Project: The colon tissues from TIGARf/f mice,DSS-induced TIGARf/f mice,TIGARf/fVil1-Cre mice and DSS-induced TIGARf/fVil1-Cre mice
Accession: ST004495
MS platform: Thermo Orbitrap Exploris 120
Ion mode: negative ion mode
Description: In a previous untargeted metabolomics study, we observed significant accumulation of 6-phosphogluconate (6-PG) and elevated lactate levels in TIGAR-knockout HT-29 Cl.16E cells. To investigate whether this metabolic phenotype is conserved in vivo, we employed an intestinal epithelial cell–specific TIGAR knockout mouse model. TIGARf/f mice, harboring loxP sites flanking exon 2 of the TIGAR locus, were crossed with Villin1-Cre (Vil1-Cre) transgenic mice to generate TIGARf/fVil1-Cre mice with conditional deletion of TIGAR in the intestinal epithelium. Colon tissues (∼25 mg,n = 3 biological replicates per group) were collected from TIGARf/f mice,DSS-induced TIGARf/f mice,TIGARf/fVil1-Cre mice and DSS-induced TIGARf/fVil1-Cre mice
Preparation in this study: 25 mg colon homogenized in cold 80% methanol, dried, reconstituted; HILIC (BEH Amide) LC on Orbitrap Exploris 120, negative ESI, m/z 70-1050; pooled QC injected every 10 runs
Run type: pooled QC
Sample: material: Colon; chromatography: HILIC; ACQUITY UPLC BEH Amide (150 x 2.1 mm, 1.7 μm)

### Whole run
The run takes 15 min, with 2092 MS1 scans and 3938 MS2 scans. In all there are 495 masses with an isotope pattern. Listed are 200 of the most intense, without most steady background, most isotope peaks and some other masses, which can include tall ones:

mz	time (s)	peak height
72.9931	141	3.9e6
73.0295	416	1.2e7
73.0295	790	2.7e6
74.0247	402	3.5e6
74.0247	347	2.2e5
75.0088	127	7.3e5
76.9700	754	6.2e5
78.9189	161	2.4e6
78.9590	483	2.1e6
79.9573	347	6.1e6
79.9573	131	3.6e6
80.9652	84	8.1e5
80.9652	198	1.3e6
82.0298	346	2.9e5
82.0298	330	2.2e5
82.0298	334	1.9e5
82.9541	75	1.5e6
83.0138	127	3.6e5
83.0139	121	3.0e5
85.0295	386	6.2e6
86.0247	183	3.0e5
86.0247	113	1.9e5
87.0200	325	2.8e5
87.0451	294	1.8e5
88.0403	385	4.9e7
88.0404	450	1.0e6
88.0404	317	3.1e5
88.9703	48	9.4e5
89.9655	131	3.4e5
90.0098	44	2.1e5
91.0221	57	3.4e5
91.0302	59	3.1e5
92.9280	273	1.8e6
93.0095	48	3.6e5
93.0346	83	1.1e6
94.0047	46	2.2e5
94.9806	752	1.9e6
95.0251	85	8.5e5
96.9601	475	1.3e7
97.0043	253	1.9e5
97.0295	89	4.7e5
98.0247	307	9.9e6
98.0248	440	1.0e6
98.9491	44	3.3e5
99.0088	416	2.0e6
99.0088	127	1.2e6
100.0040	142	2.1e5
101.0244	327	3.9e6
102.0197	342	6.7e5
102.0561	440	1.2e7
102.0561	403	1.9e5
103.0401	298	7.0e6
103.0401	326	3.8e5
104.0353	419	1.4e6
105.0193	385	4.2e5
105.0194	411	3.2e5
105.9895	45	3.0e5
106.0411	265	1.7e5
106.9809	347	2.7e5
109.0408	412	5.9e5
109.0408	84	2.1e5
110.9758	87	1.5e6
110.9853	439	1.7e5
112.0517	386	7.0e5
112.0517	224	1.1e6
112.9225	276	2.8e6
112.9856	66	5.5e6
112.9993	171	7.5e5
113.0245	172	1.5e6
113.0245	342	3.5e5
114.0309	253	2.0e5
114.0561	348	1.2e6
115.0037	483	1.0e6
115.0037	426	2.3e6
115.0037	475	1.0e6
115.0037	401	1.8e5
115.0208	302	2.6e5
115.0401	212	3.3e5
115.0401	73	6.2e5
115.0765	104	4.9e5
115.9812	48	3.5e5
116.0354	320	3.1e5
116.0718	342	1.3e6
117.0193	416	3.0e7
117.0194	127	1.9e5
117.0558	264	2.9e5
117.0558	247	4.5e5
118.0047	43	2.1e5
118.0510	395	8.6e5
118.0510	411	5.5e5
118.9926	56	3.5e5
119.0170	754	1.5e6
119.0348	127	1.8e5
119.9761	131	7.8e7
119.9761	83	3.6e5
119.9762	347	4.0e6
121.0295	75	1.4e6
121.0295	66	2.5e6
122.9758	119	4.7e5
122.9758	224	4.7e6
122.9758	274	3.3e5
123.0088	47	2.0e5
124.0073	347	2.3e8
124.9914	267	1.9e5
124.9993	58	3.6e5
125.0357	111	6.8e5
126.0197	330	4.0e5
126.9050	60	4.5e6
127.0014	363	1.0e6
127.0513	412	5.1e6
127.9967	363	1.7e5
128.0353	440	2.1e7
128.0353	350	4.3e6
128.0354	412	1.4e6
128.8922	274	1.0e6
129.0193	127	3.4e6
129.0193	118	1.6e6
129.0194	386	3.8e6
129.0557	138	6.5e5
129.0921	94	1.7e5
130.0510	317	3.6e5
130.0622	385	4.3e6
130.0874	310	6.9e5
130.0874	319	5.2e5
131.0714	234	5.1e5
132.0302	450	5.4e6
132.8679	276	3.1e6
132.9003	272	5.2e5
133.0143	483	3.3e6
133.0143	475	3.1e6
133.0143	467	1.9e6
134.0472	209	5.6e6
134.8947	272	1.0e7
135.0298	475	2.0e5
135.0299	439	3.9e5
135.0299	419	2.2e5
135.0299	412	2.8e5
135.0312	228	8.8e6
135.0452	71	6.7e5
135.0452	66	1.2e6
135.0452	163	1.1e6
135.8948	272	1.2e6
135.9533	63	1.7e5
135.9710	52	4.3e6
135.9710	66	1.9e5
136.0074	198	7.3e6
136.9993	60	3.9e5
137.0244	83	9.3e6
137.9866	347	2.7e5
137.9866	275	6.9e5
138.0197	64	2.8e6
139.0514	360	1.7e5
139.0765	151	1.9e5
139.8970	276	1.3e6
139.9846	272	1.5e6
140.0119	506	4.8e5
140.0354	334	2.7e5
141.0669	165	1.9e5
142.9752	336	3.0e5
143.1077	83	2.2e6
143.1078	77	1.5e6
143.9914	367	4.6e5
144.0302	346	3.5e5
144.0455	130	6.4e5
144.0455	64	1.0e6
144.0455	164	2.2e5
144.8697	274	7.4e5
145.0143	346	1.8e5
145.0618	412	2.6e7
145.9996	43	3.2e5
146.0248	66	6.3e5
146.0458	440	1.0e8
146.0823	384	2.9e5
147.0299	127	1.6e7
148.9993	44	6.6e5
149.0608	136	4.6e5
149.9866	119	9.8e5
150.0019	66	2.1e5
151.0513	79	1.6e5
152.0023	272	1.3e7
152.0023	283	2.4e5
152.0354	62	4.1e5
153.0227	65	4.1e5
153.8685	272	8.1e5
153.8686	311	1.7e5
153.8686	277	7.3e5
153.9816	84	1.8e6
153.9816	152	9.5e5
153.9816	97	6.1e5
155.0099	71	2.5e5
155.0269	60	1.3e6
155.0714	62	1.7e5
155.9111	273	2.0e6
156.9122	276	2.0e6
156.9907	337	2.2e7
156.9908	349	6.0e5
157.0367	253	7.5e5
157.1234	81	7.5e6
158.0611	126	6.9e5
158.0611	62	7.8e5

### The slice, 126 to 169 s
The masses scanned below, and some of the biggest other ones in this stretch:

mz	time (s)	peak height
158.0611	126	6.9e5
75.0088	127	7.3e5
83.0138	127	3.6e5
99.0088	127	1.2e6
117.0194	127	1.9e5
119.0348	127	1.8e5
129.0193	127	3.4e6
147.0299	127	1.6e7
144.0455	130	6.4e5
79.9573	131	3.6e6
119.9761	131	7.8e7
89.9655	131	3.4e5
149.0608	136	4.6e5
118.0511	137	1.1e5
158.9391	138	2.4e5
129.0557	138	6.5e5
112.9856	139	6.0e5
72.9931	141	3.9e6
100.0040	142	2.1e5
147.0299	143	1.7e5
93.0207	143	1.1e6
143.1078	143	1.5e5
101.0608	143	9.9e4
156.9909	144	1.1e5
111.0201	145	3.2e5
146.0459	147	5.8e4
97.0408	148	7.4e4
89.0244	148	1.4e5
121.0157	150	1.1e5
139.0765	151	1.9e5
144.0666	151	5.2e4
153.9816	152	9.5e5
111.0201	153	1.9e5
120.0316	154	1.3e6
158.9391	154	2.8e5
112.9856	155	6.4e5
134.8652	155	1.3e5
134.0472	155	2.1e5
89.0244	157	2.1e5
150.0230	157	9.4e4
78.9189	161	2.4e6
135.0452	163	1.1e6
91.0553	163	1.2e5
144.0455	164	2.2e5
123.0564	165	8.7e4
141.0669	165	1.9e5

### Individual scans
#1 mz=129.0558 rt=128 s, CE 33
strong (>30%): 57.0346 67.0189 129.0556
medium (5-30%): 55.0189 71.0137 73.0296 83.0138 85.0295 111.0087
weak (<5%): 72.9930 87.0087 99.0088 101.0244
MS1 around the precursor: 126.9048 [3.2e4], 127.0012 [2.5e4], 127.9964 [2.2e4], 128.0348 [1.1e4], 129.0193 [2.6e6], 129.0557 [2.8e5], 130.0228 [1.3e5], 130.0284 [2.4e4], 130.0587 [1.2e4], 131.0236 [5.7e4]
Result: Ion formula C6H9O3-; adduct and structure open.
Peak formulas, by exact mass: 55.0189 C3H3O- loss of C3H6O2; 57.0346 C3H5O- loss of C3H4O2; 67.0189 C4H3O- loss of C2H6O2; 71.0137 C3H3O2- loss of C3H6O; 73.0296 C3H5O2- loss of C3H4O; 83.0138 C4H3O2- loss of C2H6O; 85.0295 C4H5O2- loss of C2H4O; 129.0556 C6H9O3- (precursor)

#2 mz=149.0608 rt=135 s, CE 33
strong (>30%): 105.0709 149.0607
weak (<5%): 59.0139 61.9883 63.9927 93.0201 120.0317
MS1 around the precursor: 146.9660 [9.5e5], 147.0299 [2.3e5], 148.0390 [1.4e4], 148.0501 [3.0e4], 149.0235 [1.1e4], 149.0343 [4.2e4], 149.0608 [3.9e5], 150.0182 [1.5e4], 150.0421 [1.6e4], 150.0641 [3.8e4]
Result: Ion formula C9H9O2-; adduct and structure open.
Peak formulas, by exact mass: 59.0139 C2H3O2- loss of C7H6; 105.0709 C8H9- loss of CO2; 149.0607 C9H9O2- (precursor)

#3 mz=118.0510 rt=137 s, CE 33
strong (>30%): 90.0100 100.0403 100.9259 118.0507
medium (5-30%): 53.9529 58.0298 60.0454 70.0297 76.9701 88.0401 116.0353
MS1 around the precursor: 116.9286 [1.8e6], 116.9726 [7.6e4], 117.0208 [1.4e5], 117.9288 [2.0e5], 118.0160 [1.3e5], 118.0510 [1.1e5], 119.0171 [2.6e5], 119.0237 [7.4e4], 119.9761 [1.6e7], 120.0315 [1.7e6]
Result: Ion formula C4H8NO3-; adduct and structure open. The spectrum may be mixed.

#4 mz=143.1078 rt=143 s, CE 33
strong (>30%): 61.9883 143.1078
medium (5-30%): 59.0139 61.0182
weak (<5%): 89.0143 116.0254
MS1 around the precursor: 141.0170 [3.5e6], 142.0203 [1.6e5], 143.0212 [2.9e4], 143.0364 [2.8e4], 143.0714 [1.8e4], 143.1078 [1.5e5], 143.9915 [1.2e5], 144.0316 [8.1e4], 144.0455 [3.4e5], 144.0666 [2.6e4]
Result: Ion formula C8H15O2-; adduct and structure open.

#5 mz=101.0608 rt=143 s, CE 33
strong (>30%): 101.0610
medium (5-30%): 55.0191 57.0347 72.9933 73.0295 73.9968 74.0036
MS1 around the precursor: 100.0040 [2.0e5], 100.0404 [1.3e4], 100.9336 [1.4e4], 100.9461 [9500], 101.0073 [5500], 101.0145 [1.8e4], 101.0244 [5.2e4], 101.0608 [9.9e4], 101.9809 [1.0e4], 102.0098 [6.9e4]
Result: Ion C5H9O2-, likely [M-H]- of C5H10O2; structure open. The spectrum may be mixed.

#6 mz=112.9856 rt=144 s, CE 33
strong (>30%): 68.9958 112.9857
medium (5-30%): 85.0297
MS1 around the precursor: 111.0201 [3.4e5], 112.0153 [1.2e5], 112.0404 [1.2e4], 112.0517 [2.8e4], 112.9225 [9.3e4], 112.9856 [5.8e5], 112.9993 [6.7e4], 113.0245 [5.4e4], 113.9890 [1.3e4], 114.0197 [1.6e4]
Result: Tentatively Trifluoroacetic acid, O=C(O)C(F)(F)F or a related isomer (C2HF3O2, [M-H]-). Likely class: Carboxylic acids and derivatives.
Candidates for C2HF3O2 [M-H]-, with the chance of each: 49% Trifluoroacetic acid, O=C(O)C(F)(F)F; 51% something else
Peak formulas, by exact mass: 68.9958 CF3- loss of CO2; 112.9857 C2F3O2- (precursor)

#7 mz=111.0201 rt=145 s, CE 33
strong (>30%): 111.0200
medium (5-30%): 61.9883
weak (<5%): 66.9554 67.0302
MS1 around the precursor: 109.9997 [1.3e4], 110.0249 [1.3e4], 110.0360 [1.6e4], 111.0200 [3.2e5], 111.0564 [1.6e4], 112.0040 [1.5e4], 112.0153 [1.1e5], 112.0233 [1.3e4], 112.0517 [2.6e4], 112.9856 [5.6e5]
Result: Tentative composition C4H3N2O2-.

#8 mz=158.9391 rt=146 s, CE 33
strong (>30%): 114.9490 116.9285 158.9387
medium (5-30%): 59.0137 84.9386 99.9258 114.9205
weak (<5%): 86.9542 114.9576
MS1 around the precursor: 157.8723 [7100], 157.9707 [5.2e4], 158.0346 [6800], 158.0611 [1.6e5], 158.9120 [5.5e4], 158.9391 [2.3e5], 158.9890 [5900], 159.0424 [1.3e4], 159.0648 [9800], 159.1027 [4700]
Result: Likely inorganic or metal-containing ion.

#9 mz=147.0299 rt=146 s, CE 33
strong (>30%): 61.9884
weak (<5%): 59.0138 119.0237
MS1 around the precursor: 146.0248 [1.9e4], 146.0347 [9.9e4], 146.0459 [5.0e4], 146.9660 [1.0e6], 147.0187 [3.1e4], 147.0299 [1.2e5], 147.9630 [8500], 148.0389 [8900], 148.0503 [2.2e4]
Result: Tentative composition C5H7O5-. Some main peaks are unassigned, so the spectrum may be mixed. The spectrum may be mixed.

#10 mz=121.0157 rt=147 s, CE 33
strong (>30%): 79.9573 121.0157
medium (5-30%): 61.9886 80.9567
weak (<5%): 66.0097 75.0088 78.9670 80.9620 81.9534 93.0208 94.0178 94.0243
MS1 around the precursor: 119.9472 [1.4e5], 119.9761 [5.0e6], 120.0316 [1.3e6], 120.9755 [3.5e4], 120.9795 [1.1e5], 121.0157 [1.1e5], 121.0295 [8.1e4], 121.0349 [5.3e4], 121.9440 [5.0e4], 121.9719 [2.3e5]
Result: Likely inorganic or metal-containing ion. A better scan would help confirm this. The spectrum may be mixed.

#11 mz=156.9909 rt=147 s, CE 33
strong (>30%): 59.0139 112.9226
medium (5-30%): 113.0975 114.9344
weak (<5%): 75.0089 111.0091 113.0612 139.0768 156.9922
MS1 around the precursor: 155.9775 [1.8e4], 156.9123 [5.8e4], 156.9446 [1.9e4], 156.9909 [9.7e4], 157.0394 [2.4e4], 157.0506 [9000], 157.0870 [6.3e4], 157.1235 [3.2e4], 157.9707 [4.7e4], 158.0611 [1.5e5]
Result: Losses from the precursor: H3PO4 to 59.0139. Low-mass fragments fit 59.0139 C2H3O2-. No formula scored well. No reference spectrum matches. The spectrum may be mixed.

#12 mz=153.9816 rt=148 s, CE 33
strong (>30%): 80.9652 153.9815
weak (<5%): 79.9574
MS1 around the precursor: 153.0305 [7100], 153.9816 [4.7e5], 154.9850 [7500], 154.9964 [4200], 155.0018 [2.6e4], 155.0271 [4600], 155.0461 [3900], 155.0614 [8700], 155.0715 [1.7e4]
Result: Tentatively 2-nitroethanesulfonic acid, O=[N+]([O-])CCS(=O)(=O)O or a related isomer (C2H5NO5S, [M-H]-).
Candidates for C2H5NO5S [M-H]-, with the chance of each: 46% 2-nitroethanesulfonic acid, O=[N+]([O-])CCS(=O)(=O)O; 54% something else
Peak formulas, by exact mass: 80.9652 HO3S- loss of C2H3NO2; 153.9815 C2H4NO5S- (precursor)

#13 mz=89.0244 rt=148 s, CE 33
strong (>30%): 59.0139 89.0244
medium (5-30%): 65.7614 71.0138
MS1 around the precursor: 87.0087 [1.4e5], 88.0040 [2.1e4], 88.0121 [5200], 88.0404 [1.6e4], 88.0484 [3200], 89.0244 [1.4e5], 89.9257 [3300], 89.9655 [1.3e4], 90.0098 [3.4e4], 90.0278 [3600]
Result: Tentatively Glyceraldehyde, O=CC(O)CO or a related isomer (C3H6O3, [M-H]-).
Peak formulas, by exact mass: 59.0139 C2H3O2- loss of CH2O; 71.0138 C3H3O2- loss of H2O; 89.0244 C3H5O3- (precursor)

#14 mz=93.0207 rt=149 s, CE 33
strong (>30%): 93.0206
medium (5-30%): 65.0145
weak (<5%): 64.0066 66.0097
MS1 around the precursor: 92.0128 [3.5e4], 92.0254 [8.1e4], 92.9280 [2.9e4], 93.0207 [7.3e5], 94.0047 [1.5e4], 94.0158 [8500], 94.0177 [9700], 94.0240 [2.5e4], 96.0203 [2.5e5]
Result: Ion C3HN4-, likely [M-H]- of C3H2N4; structure open.

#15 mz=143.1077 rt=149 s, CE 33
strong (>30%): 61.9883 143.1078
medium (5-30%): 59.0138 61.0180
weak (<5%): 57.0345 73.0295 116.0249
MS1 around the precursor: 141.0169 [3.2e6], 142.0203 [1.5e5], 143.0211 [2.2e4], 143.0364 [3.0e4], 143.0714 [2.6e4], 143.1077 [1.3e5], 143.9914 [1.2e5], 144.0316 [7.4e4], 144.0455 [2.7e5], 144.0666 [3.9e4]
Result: Ion formula C8H15O2-; adduct and structure open.

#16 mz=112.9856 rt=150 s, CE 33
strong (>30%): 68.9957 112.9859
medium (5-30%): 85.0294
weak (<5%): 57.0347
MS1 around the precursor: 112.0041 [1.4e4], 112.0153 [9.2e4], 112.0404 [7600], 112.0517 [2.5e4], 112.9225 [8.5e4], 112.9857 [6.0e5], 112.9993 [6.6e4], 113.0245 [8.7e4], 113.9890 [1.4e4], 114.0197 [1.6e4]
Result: Tentatively Trifluoroacetic acid, O=C(O)C(F)(F)F or a related isomer (C2HF3O2, [M-H]-). Likely class: Carboxylic acids and derivatives.
Candidates for C2HF3O2 [M-H]-, with the chance of each: 49% Trifluoroacetic acid, O=C(O)C(F)(F)F; 51% something else
Peak formulas, by exact mass: 68.9957 CF3- loss of CO2; 112.9859 C2F3O2- (precursor)

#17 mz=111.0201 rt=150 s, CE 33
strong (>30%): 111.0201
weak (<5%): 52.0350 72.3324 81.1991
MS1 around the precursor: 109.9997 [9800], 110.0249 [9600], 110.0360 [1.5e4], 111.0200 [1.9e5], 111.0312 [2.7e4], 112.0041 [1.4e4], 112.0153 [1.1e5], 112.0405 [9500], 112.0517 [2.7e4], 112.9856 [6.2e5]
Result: Ion formula C4H3N2O2-; adduct and structure open. A better scan would help confirm this.

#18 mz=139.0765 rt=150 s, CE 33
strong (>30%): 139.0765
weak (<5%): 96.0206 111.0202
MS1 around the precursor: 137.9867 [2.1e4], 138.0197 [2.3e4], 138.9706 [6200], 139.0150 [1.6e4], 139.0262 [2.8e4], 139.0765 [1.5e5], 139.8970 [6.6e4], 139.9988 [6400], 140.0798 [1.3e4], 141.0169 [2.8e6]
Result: Tentative composition C8H11O2-. A better scan would help confirm this.

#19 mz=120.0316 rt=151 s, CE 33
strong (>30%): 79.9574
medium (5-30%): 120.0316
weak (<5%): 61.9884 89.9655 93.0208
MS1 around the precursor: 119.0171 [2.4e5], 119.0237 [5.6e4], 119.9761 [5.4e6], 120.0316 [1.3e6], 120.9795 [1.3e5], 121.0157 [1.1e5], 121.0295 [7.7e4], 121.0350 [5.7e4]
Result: Tentative composition C4H2N5-. The spectrum may be mixed.

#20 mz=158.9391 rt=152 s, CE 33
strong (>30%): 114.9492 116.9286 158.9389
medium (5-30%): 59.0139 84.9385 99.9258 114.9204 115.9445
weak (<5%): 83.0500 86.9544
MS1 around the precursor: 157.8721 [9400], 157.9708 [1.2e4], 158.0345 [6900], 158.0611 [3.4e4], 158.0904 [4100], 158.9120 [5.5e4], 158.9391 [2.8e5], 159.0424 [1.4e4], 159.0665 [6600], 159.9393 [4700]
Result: Likely inorganic or metal-containing ion.

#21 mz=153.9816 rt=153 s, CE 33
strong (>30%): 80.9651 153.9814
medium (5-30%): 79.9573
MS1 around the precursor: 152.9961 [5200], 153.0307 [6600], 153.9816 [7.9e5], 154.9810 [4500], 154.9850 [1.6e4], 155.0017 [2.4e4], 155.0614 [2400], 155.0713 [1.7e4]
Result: Tentatively 2-nitroethanesulfonic acid, O=[N+]([O-])CCS(=O)(=O)O or a related isomer (C2H5NO5S, [M-H]-). Likely class: Organic sulfonic acids and derivatives.
Candidates for C2H5NO5S [M-H]-, with the chance of each: 47% 2-nitroethanesulfonic acid, O=[N+]([O-])CCS(=O)(=O)O; 53% something else
Peak formulas, by exact mass: 80.9651 HO3S- loss of C2H3NO2; 153.9814 C2H4NO5S- (precursor)

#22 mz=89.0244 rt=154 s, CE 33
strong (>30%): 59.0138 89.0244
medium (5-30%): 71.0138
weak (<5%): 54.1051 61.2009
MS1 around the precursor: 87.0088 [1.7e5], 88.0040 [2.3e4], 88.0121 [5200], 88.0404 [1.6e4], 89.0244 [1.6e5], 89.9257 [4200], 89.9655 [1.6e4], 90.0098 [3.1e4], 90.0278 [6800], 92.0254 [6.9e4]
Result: Tentatively Glyceraldehyde, O=CC(O)CO or a related isomer (C3H6O3, [M-H]-).
Peak formulas, by exact mass: 59.0138 C2H3O2- loss of CH2O; 71.0138 C3H3O2- loss of H2O; 89.0244 C3H5O3- (precursor)

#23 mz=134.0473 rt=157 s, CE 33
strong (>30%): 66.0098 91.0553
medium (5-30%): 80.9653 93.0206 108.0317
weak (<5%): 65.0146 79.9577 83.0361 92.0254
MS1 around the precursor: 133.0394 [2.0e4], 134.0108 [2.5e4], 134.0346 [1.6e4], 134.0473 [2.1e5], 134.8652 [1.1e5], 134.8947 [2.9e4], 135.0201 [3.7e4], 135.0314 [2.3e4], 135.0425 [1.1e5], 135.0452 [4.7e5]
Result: Ion C5H4N5-, likely [M-H]- of C5H5N5; structure open. Some main peaks are unassigned, so the spectrum may be mixed.

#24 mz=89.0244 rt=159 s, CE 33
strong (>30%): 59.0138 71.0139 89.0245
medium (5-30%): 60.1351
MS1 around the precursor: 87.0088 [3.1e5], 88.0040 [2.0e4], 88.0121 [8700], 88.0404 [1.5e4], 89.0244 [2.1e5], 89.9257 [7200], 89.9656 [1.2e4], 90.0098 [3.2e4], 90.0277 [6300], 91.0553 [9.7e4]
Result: Tentatively Glyceraldehyde, O=CC(O)CO or a related isomer (C3H6O3, [M-H]-).
Peak formulas, by exact mass: 59.0138 C2H3O2- loss of CH2O; 71.0139 C3H3O2- loss of H2O; 89.0245 C3H5O3- (precursor)

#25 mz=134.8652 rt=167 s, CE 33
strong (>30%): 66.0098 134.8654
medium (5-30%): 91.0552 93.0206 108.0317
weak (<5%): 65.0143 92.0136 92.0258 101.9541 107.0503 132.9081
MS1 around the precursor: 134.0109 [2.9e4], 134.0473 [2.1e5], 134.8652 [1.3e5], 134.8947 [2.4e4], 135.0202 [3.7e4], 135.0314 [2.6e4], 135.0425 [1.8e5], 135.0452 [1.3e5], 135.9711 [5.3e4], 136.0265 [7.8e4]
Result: No formula scored well. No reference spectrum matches. The spectrum may be mixed.

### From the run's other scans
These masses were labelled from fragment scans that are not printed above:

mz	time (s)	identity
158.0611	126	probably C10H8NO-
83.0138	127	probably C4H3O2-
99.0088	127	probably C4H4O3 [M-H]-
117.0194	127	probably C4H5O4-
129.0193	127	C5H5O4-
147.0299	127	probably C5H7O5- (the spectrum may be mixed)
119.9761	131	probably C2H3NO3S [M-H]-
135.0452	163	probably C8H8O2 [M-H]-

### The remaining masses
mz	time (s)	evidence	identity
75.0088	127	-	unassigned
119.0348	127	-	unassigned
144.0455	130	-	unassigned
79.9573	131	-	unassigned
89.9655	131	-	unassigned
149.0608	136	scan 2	C9H9O2-
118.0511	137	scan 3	probably C4H8NO3- (the spectrum may be mixed)
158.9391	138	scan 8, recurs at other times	probably an inorganic or metal-containing ion (perhaps background, or a peak's tail)
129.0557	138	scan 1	C6H9O3-
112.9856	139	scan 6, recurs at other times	tentatively Trifluoroacetic acid or an isomer, C2HF3O2 [M-H]-, usually a lab contaminant (perhaps background, or a peak's tail)
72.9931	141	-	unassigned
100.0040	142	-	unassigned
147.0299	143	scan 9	tentatively C5H7O5- (the spectrum may be mixed)
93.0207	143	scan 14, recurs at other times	probably C3H2N4 [M-H]- (perhaps background, or a peak's tail)
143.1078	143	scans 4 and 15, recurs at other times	probably C8H15O2- (perhaps background, or a peak's tail)
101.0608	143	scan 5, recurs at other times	probably C5H10O2 [M-H]- (the spectrum may be mixed) (perhaps background, or a peak's tail)
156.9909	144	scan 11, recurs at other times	unassigned (perhaps background, or a peak's tail)
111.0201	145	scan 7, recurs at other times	tentatively C4H3N2O2- (perhaps background, or a peak's tail)
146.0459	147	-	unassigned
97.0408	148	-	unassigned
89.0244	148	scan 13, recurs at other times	tentatively Glyceraldehyde or an isomer, C3H6O3 [M-H]- (perhaps background, or a peak's tail)
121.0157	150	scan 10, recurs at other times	probably an inorganic or metal-containing ion (perhaps background, or a peak's tail)
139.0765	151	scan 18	tentatively C8H11O2-
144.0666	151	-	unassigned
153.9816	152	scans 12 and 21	tentatively 2-nitroethanesulfonic acid or an isomer, C2H5NO5S [M-H]-
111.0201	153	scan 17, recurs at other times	probably C4H3N2O2- (perhaps background, or a peak's tail)
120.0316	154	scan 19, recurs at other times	tentatively C4H2N5- (the spectrum may be mixed) (perhaps background, or a peak's tail)
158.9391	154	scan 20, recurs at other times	probably an inorganic or metal-containing ion (perhaps background, or a peak's tail)
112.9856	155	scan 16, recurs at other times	tentatively Trifluoroacetic acid or an isomer, C2HF3O2 [M-H]-, usually a lab contaminant (perhaps background, or a peak's tail)
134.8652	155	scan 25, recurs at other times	unassigned (perhaps background, or a peak's tail)
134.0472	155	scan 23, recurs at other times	probably C5H5N5 [M-H]- (the spectrum may be mixed) (perhaps background, or a peak's tail)
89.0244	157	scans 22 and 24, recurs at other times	tentatively Glyceraldehyde or an isomer, C3H6O3 [M-H]- (perhaps background, or a peak's tail)
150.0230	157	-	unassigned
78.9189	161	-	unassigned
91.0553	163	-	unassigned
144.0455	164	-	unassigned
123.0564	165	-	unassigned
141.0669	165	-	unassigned